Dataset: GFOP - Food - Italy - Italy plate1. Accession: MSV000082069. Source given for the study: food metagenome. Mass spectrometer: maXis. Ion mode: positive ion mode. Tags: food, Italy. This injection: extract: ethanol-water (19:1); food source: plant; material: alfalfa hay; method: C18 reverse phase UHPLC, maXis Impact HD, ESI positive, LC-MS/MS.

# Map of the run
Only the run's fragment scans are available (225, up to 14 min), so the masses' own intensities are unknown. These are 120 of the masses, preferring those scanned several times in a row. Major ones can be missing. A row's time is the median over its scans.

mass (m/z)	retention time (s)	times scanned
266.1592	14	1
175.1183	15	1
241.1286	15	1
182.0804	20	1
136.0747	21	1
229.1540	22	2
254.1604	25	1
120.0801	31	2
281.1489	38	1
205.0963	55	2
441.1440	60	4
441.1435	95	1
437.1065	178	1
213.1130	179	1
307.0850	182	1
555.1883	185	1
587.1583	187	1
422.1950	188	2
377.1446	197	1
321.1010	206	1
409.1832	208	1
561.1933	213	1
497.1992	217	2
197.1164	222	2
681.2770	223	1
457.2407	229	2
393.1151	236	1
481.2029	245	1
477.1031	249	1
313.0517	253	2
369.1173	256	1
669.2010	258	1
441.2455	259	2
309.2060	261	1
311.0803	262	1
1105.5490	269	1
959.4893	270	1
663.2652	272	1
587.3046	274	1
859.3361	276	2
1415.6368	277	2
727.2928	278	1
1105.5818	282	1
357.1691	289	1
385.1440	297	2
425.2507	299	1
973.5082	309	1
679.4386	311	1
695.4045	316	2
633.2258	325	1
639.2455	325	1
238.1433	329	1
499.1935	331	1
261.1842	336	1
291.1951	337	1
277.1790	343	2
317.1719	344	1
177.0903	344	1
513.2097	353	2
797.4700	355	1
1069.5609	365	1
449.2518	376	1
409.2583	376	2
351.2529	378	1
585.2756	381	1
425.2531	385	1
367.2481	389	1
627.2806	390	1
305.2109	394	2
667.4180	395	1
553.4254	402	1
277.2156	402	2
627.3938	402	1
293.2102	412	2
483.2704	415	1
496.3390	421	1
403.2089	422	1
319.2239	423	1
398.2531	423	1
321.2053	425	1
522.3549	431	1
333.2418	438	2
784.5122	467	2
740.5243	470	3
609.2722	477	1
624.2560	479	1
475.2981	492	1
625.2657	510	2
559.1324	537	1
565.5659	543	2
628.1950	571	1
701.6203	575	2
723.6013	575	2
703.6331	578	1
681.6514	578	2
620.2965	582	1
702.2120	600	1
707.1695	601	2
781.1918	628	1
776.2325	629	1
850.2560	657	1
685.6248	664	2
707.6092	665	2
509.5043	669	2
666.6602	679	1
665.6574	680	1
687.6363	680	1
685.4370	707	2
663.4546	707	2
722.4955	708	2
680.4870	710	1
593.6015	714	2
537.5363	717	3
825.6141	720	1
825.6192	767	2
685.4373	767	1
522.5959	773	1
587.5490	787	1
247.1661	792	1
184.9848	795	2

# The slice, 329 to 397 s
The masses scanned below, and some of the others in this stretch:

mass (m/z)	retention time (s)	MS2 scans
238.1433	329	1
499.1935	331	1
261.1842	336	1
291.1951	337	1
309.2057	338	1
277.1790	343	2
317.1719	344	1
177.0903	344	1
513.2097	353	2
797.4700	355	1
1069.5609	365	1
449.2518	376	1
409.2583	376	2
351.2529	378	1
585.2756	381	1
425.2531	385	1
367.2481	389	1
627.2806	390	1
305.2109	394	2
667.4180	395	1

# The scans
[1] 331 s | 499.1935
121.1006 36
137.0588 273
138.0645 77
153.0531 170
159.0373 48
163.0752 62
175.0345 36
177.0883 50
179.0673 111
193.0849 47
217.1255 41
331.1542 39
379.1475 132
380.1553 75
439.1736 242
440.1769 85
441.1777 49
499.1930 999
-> [M+Na]+ of C25H32O9; best candidate, uncertain: COc1cc(CCC(CC(CCc2cc(O)c(O)c(OC)c2)OC(C)=O)OC(C)=O)ccc1O. Confidence 0.55. Class: Diarylheptanoids.
Peak assignments:
- 121.1006 C9H13+
- 137.0588 C8H9O2+
- 153.0531 C8H9O3+
- 163.0752 C10H11O2+
- 177.0883 C9H14NaO2+
- 179.0673 C8H12NaO3+
- 193.0849 C11H13O3+
- 439.1736 C25H27O7+
- 499.1930 C25H32NaO9+ (precursor)
Ranked candidates for C25H32O9 [M+Na]+:
- COc1cc(CCC(CC(CCc2cc(O)c(O)c(OC)c2)OC(C)=O)OC(C)=O)ccc1O 0.55
- none of these 0.45

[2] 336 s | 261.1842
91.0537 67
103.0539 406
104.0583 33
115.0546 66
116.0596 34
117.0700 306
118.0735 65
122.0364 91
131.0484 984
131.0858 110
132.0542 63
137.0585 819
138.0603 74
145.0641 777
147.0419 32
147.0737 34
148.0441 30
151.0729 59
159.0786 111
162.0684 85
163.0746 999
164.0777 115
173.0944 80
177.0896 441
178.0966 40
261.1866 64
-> Ion formula C17H25O2+; adduct and structure open. Confidence 1.00. Class: Phenols.
Peak assignments:
- 91.0537 C7H7+ (C10H18O2 lost)
- 103.0539 C8H7+ (C9H18O2 lost)
- 117.0700 C9H9+ (C8H16O2 lost)
- 131.0484 C9H7O+ (C8H18O lost)
- 131.0858 C10H11+ (C7H14O2 lost)
- 137.0585 C8H9O2+ (C9H16 lost)
- 145.0641 C10H9O+ (C7H16O lost)
- 159.0786 C11H11O+ (C6H14O lost)
- 163.0746 C10H11O2+ (C7H14 lost)
- 173.0944 C12H13O+ (C5H12O lost)
- 177.0896 C11H13O2+ (C6H12 lost)
- 261.1866 C17H25O2+ (precursor)

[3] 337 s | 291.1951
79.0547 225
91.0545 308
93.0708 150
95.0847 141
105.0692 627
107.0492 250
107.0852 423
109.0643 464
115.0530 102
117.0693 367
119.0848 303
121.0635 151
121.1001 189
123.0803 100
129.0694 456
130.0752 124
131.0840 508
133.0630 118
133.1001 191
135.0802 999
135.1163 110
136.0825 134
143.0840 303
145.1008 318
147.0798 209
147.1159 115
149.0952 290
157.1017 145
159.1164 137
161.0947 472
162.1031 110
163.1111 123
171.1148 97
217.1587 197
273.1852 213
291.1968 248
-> Ion formula C18H27O3+; adduct and structure open. Confidence 1.00.
Peak assignments:
- 79.0547 C6H7+
- 91.0545 C7H7+
- 95.0847 C7H11+ (C11H16O3 lost)
- 105.0692 C8H9+ (C10H18O3 lost)
- 107.0492 C7H7O+ (C11H20O2 lost)
- 107.0852 C8H11+ (C10H16O3 lost)
- 109.0643 C7H9O+ (C11H18O2 lost)
- 115.0530 C9H7+ (C9H20O3 lost)
- 117.0693 C9H9+ (C9H18O3 lost)
- 119.0848 C9H11+ (C9H16O3 lost)
- 121.0635 C8H9O+ (C10H18O2 lost)
- 121.1001 C9H13+ (C9H14O3 lost)
- 123.0803 C8H11O+ (C10H16O2 lost)
- 129.0694 C10H9+ (C8H18O3 lost)
- 131.0840 C10H11+ (C8H16O3 lost)
- 133.1001 C10H13+ (C8H14O3 lost)
- 135.0802 C9H11O+ (C9H16O2 lost)
- 135.1163 C10H15+ (C8H12O3 lost)
- 143.0840 C11H11+ (C7H16O3 lost)
- 145.1008 C11H13+ (C7H14O3 lost)
- 147.0798 C10H11O+ (C8H16O2 lost)
- 147.1159 C11H15+ (C7H12O3 lost)
- 149.0952 C10H13O+ (C8H14O2 lost)
- 159.1164 C12H15+ (C6H12O3 lost)
- 161.0947 C11H13O+ (C7H14O2 lost)
- 162.1031 C11H14O+•
- 163.1111 C11H15O+ (C7H12O2 lost)
- 291.1968 C18H27O3+ (precursor)

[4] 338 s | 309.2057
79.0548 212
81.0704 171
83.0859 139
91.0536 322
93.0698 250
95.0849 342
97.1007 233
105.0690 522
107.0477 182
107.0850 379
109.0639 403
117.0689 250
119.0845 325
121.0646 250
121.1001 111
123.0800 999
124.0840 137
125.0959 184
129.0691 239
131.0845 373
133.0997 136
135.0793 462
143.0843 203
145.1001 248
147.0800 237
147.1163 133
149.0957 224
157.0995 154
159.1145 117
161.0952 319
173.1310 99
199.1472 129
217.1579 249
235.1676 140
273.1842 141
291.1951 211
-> Level 3: related to the [M+H-H2O]+ ion of FA 18:4+1O, CCC=CCC1C(=O)C=CC1CCCCCCCC(=O)O, with +H2O2 (+34.0055 Da). That gives C18H29O4+. Most simply two hydroxyls across a double bond, position undetermined. Treat the relationship as a lead only.
Peak assignments:
- 81.0704 C6H9+
- 91.0536 C7H7+
- 93.0698 C7H9+
- 95.0849 C7H11+
- 105.0690 C8H9+
- 107.0477 C7H7O+
- 107.0850 C8H11+
- 109.0639 C7H9O+
- 117.0689 C9H9+ (C9H20O4 lost)
- 119.0845 C9H11+ (C9H18O4 lost)
- 121.0646 C8H9O+ (C10H20O3 lost)
- 121.1001 C9H13+ (C9H16O4 lost)
- 123.0800 C8H11O+ (C10H18O3 lost)
- 129.0691 C10H9+
- 131.0845 C10H11+ (C8H18O4 lost)
- 133.0997 C10H13+ (C8H16O4 lost)
- 135.0793 C9H11O+ (C9H18O3 lost)
- 143.0843 C11H11+
- 145.1001 C11H13+ (C7H16O4 lost)
- 147.0800 C10H11O+ (C8H18O3 lost)
- 147.1163 C11H15+ (C7H14O4 lost)
- 149.0957 C10H13O+ (C8H16O3 lost)
- 157.0995 C12H13+
- 161.0952 C11H13O+ (C7H16O3 lost)
- 173.1310 C13H17+ (C5H12O4 lost)
- 273.1842 C18H25O2+ (2 H2O lost)
- 291.1951 C18H27O3+ (H2O lost)

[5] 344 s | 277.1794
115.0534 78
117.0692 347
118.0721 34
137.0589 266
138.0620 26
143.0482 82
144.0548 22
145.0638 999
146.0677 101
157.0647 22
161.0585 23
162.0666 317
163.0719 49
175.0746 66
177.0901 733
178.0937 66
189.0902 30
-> [M+H-H2O]+, C17H26O4, CCCCCC(O)CC(=O)CCc1ccc(O)c(OC)c1, 6-Gingerol [level 2]. (Benzenoids / Phenols).
Peak assignments:
- 115.0534 C9H7+ (C8H18O3 lost)
- 117.0692 C9H9+ (C8H16O3 lost)
- 137.0589 C8H9O2+ (C9H16O lost)
- 143.0482 C10H7O+
- 145.0638 C10H9O+ (C7H16O2 lost)
- 161.0585 C10H9O2+ (C7H16O lost)
- 162.0666 C10H10O2+•
- 175.0746 C11H11O2+ (C6H14O lost)
- 177.0901 C11H13O2+ (C6H12O lost)
- 189.0902 C12H13O2+ (C5H12O lost)

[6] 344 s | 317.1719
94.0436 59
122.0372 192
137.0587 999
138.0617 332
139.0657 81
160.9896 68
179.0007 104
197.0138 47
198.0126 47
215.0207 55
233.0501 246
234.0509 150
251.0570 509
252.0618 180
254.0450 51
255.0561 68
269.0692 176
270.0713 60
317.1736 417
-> Probably not a sample metabolite as such: calcium adduct ion, CaC11H30N2O4Na+. Confidence 0.52.

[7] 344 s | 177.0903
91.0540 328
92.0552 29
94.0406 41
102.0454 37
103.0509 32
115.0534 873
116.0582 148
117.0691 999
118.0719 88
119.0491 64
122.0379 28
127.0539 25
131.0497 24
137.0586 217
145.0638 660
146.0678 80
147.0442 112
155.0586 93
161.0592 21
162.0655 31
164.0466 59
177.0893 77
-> Ion formula C11H13O2+; adduct and structure open. Confidence 1.00.
Peak assignments:
- 91.0540 C7H7+ (C4H6O2 lost)
- 115.0534 C9H7+ (C2H6O2 lost)
- 117.0691 C9H9+ (C2H4O2 lost)
- 119.0491 C8H7O+ (C3H6O lost)
- 137.0586 C8H9O2+ (C3H4 lost)
- 145.0638 C10H9O+ (CH4O lost)
- 147.0442 C9H7O2+ (C2H6 lost)
- 177.0893 C11H13O2+ (precursor)

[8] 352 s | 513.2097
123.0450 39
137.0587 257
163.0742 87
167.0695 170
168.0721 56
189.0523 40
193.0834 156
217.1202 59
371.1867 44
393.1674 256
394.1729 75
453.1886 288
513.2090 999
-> [M+Na]+ of C26H34O9; best candidate, uncertain: COc1cc(CCC(CC(CCc2cc(OC)c(O)c(OC)c2)OC(C)=O)OC(C)=O)ccc1O. Confidence 0.65. Class: Diarylheptanoids.
Peak assignments:
- 137.0587 C8H9O2+
- 163.0742 C10H11O2+
- 167.0695 C9H11O3+
- 193.0834 C9H14NaO3+
- 217.1202 C14H17O2+
- 393.1674 C24H25O5+
- 453.1886 C26H29O7+
- 513.2090 C26H34NaO9+ (precursor)
Ranked candidates for C26H34O9 [M+Na]+:
- COc1cc(CCC(CC(CCc2cc(OC)c(O)c(OC)c2)OC(C)=O)OC(C)=O)ccc1O 0.65
- none of these 0.35

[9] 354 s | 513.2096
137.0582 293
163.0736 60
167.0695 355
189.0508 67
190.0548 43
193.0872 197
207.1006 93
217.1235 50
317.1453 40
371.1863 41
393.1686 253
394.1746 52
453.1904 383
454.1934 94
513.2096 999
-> Ion formula C26H34NaO9+; adduct and structure open. Confidence 0.99. Class: Diarylheptanoids.
Peak assignments:
- 137.0582 C8H9O2+
- 163.0736 C10H11O2+
- 167.0695 C9H11O3+
- 189.0508 C9H10NaO3+
- 207.1006 C12H15O3+
- 393.1686 C24H25O5+
- 513.2096 C26H34NaO9+ (precursor)

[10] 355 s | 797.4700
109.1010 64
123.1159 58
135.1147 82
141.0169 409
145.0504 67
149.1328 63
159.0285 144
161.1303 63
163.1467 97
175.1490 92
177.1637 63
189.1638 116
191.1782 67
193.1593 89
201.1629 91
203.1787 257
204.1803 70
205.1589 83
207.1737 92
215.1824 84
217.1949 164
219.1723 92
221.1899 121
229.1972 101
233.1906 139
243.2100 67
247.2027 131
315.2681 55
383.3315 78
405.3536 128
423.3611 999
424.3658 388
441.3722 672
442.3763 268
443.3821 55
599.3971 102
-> [M+H]+ of C42H68O14; a weak lead is Soyasaponin III, CC1(C)CC(O)C2(C)CCC3(C)C(=CCC4C5(C)CCC(OC6OC(C(=O)O)C(O)C(O)C6OC6OC(CO)C(O)C(O)C6O)C(C)(CO)C5CCC43C)C2C1 or something close to it. Confidence 0.69. Class: Prenol lipids.
Peak assignments:
- 109.1010 C8H13+
- 123.1159 C9H15+
- 141.0169 C6H5O4+
- 159.0285 C6H7O5+
- 163.1467 C12H19+
- 177.1637 C13H21+
- 191.1782 C14H23+
- 201.1629 C15H21+
- 203.1787 C15H23+
- 207.1737 C14H23O+
- 219.1723 C15H23O+
- 243.2100 C18H27+
- 405.3536 C23H49O5+
- 423.3611 C30H47O+
- 441.3722 C30H49O2+
- 599.3971 C29H59O12+ (C13H10O2 lost)

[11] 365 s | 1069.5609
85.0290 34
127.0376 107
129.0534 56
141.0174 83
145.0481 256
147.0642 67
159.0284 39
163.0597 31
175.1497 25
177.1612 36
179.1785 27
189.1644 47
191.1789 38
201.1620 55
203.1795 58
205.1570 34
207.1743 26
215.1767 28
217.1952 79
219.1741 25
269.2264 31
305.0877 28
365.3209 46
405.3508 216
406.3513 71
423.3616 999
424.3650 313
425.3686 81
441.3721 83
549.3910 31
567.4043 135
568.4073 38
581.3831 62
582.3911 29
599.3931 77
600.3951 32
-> Likely Soyasaponin bg, CC1=C(O)C(=O)CC(OC2CC(C)(C)CC3C4=CCC5C6(C)CCC(OC7OC(C(=O)O)C(O)C(O)C7OC7OC(CO)C(O)C(O)C7OC7OC(C)C(O)C(O)C7O)C(C)(CO)C6CCC5(C)C4(C)CCC23C)O1 or a close isomer (C54H84O21, [M+H]+). Confidence 0.72.
Peak assignments:
- 127.0376 C6H7O3+
- 129.0534 C6H9O3+
- 141.0174 C6H5O4+
- 145.0481 C6H9O4+
- 147.0642 C6H11O4+
- 201.1620 C15H21+
- 405.3508 C30H45+
- 423.3616 C30H47O+
- 441.3721 C30H49O2+
- 599.3931 C36H55O7+

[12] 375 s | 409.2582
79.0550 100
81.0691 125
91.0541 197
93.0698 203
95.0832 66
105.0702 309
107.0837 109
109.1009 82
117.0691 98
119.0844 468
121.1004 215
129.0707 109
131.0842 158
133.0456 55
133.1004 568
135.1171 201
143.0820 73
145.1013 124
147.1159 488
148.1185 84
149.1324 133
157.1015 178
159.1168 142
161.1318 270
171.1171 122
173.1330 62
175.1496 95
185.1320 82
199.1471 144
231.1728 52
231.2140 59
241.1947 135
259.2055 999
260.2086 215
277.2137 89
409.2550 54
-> Tentative composition C23H37O6+. Confidence 0.53.
Peak assignments:
- 81.0691 C6H9+
- 91.0541 C7H7+
- 93.0698 C7H9+
- 105.0702 C8H9+
- 109.1009 C8H13+
- 117.0691 C9H9+
- 119.0844 C9H11+
- 121.1004 C9H13+
- 131.0842 C10H11+
- 133.1004 C10H13+
- 135.1171 C10H15+
- 145.1013 C11H13+
- 147.1159 C11H15+
- 149.1324 C11H17+
- 159.1168 C12H15+
- 161.1318 C12H17+
- 185.1320 C14H17+
- 199.1471 C15H19+
- 231.1728 C16H23O+ (C7H14O5 lost)
- 241.1947 C18H25+ (C5H12O6 lost)
- 277.2137 C18H29O2+ (C5H8O4 lost)
- 409.2550 C23H37O6+ (precursor)

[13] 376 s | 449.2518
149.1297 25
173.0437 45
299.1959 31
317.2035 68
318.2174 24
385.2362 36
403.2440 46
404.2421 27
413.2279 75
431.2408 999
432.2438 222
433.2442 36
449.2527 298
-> Tentative composition C25H37O7+. Confidence 0.77.
Peak assignments:
- 173.0437 C7H9O5+
- 403.2440 C24H35O5+ (CH2O2 lost)
- 431.2408 C25H35O6+ (H2O lost)
- 449.2527 C25H37O7+ (precursor)

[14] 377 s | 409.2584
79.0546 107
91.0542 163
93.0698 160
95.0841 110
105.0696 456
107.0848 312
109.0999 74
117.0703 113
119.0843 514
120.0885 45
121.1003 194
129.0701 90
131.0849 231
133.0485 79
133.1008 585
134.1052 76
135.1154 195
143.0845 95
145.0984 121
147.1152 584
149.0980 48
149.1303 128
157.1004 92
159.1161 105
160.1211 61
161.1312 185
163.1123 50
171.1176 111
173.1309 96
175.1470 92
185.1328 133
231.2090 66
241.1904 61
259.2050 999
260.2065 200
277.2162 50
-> Tentative composition C23H37O6+. Confidence 0.53.
Peak assignments:
- 79.0546 C6H7+
- 91.0542 C7H7+
- 93.0698 C7H9+
- 95.0841 C7H11+
- 105.0696 C8H9+
- 107.0848 C8H11+
- 109.0999 C8H13+
- 119.0843 C9H11+
- 121.1003 C9H13+
- 129.0701 C10H9+
- 131.0849 C10H11+
- 133.0485 C5H9O4+
- 133.1008 C10H13+
- 135.1154 C10H15+
- 143.0845 C11H11+
- 147.1152 C11H15+
- 157.1004 C12H13+
- 159.1161 C12H15+
- 161.1312 C12H17+
- 173.1309 C13H17+
- 175.1470 C13H19+
- 231.2090 C17H27+ (C6H10O6 lost)
- 259.2050 C18H27O+ (C5H10O5 lost)

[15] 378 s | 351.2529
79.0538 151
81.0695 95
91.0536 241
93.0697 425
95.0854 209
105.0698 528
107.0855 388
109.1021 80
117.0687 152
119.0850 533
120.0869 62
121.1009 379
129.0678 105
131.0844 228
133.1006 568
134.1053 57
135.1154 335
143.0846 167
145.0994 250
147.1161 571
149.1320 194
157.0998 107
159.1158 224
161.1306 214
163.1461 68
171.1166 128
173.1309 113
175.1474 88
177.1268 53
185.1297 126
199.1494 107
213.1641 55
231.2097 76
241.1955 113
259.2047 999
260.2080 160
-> C21H35O4+; most likely C21H34O4 as [M+H]+. No structure assigned. Confidence 0.92.
Peak assignments:
- 79.0538 C6H7+
- 81.0695 C6H9+
- 91.0536 C7H7+
- 93.0697 C7H9+
- 95.0854 C7H11+
- 105.0698 C8H9+
- 107.0855 C8H11+
- 117.0687 C9H9+
- 119.0850 C9H11+
- 121.1009 C9H13+
- 131.0844 C10H11+
- 133.1006 C10H13+
- 135.1154 C10H15+
- 143.0846 C11H11+
- 145.0994 C11H13+
- 147.1161 C11H15+
- 149.1320 C11H17+
- 157.0998 C12H13+
- 159.1158 C12H15+ (C9H20O4 lost)
- 161.1306 C12H17+ (C9H18O4 lost)
- 171.1166 C13H15+
- 173.1309 C13H17+ (C8H18O4 lost)
- 175.1474 C13H19+ (C8H16O4 lost)
- 177.1268 C12H17O+ (C9H18O3 lost)
- 231.2097 C17H27+ (C4H8O4 lost)
- 259.2047 C18H27O+ (C3H8O3 lost)

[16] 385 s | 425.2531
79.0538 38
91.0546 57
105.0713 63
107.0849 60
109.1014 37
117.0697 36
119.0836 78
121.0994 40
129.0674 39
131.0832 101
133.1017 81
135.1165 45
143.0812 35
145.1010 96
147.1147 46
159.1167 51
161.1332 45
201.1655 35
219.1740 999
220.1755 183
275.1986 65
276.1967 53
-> Tentative composition C23H37O7+. Confidence 0.83.
Peak assignments:
- 91.0546 C7H7+
- 107.0849 C8H11+
- 135.1165 C10H15+
- 145.1010 C11H13+
- 159.1167 C12H15+
- 219.1740 C15H23O+
- 275.1986 C18H27O2+ (C5H10O5 lost)

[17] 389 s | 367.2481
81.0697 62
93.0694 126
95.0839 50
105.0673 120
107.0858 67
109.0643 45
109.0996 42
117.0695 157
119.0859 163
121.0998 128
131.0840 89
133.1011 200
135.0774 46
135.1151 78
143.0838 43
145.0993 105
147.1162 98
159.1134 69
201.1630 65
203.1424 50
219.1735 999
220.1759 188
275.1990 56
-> Ion formula C21H35O5+; adduct and structure open. Confidence 0.99.
Peak assignments:
- 81.0697 C6H9+
- 93.0694 C7H9+
- 107.0858 C8H11+
- 109.0643 C7H9O+
- 109.0996 C8H13+
- 117.0695 C9H9+
- 119.0859 C9H11+
- 121.0998 C9H13+
- 131.0840 C10H11+
- 133.1011 C10H13+
- 147.1162 C11H15+
- 201.1630 C15H21+ (C6H14O5 lost)
- 203.1424 C14H19O+ (C7H16O4 lost)
- 219.1735 C15H23O+ (C6H12O4 lost)
- 275.1990 C18H27O2+ (C3H8O3 lost)

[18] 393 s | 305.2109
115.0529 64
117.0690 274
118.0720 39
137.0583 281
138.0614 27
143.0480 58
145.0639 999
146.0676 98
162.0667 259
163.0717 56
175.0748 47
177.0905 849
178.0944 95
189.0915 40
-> [M+H-H2O]+ of C19H30O4, probably 8-Gingerol, CCCCCCCC(O)CC(=O)CCc1ccc(O)c(OC)c1. Confidence 0.73. Class: Phenols.
Peak assignments:
- 115.0529 C9H7+ (C10H22O3 lost)
- 117.0690 C9H9+ (C10H20O3 lost)
- 137.0583 C8H9O2+ (piece *Cc1ccc(O)c(OC)c1)
- 143.0480 C10H7O+
- 145.0639 C10H9O+ (C9H20O2 lost)
- 162.0667 C10H10O2+•
- 175.0748 C11H11O2+ (C8H18O lost)
- 177.0905 C11H13O2+ (C8H16O lost)
Ranked candidates for C19H30O4 [M+H-H2O]+:
- 8-Gingerol, CCCCCCCC(O)CC(=O)CCc1ccc(O)c(OC)c1 0.73
- none of these 0.27

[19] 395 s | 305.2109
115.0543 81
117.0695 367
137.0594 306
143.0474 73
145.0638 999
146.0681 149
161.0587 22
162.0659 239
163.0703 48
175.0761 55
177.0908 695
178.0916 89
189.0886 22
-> [M+H-H2O]+ of C19H30O4, probably 8-Gingerol, CCCCCCCC(O)CC(=O)CCc1ccc(O)c(OC)c1. Confidence 0.73. Class: Phenols.
Peak assignments:
- 115.0543 C9H7+ (C10H22O3 lost)
- 117.0695 C9H9+ (C10H20O3 lost)
- 137.0594 C8H9O2+ (piece *Cc1ccc(O)c(OC)c1)
- 143.0474 C10H7O+
- 145.0638 C10H9O+ (C9H20O2 lost)
- 162.0659 C10H10O2+•
- 177.0908 C11H13O2+ (C8H16O lost)
Ranked candidates for C19H30O4 [M+H-H2O]+:
- 8-Gingerol, CCCCCCCC(O)CC(=O)CCc1ccc(O)c(OC)c1 0.73
- none of these 0.27

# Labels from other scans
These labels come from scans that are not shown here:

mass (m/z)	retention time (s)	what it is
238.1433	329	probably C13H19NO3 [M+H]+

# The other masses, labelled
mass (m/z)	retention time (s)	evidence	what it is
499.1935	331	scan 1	tentatively COc1cc(CCC(CC(CCc2cc(O)c(O)c(OC)c2)OC(C)=O)OC(C)=O)ccc1O, C25H32O9 [M+Na]+
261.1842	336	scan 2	C17H25O2+
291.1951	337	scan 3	C18H27O3+
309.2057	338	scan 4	C18H29O4+
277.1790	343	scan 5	putatively 6-Gingerol, C17H26O4 [M+H-H2O]+
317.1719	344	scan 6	probably a calcium adduct ion
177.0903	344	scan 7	C11H13O2+
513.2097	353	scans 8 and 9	tentatively COc1cc(CCC(CC(CCc2cc(OC)c(O)c(OC)c2)OC(C)=O)OC(C)=O)ccc1O, C26H34O9 [M+Na]+
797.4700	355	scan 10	tentatively Soyasaponin III or an isomer, C42H68O14 [M+H]+
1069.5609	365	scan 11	likely Soyasaponin bg or an isomer, C54H84O21 [M+H]+
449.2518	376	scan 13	tentatively C25H37O7+
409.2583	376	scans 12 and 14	tentatively C23H37O6+
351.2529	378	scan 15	probably C21H34O4 [M+H]+
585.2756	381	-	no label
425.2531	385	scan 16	tentatively C23H37O7+
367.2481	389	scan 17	C21H35O5+
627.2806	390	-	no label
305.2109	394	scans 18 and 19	likely 8-Gingerol, C19H30O4 [M+H-H2O]+
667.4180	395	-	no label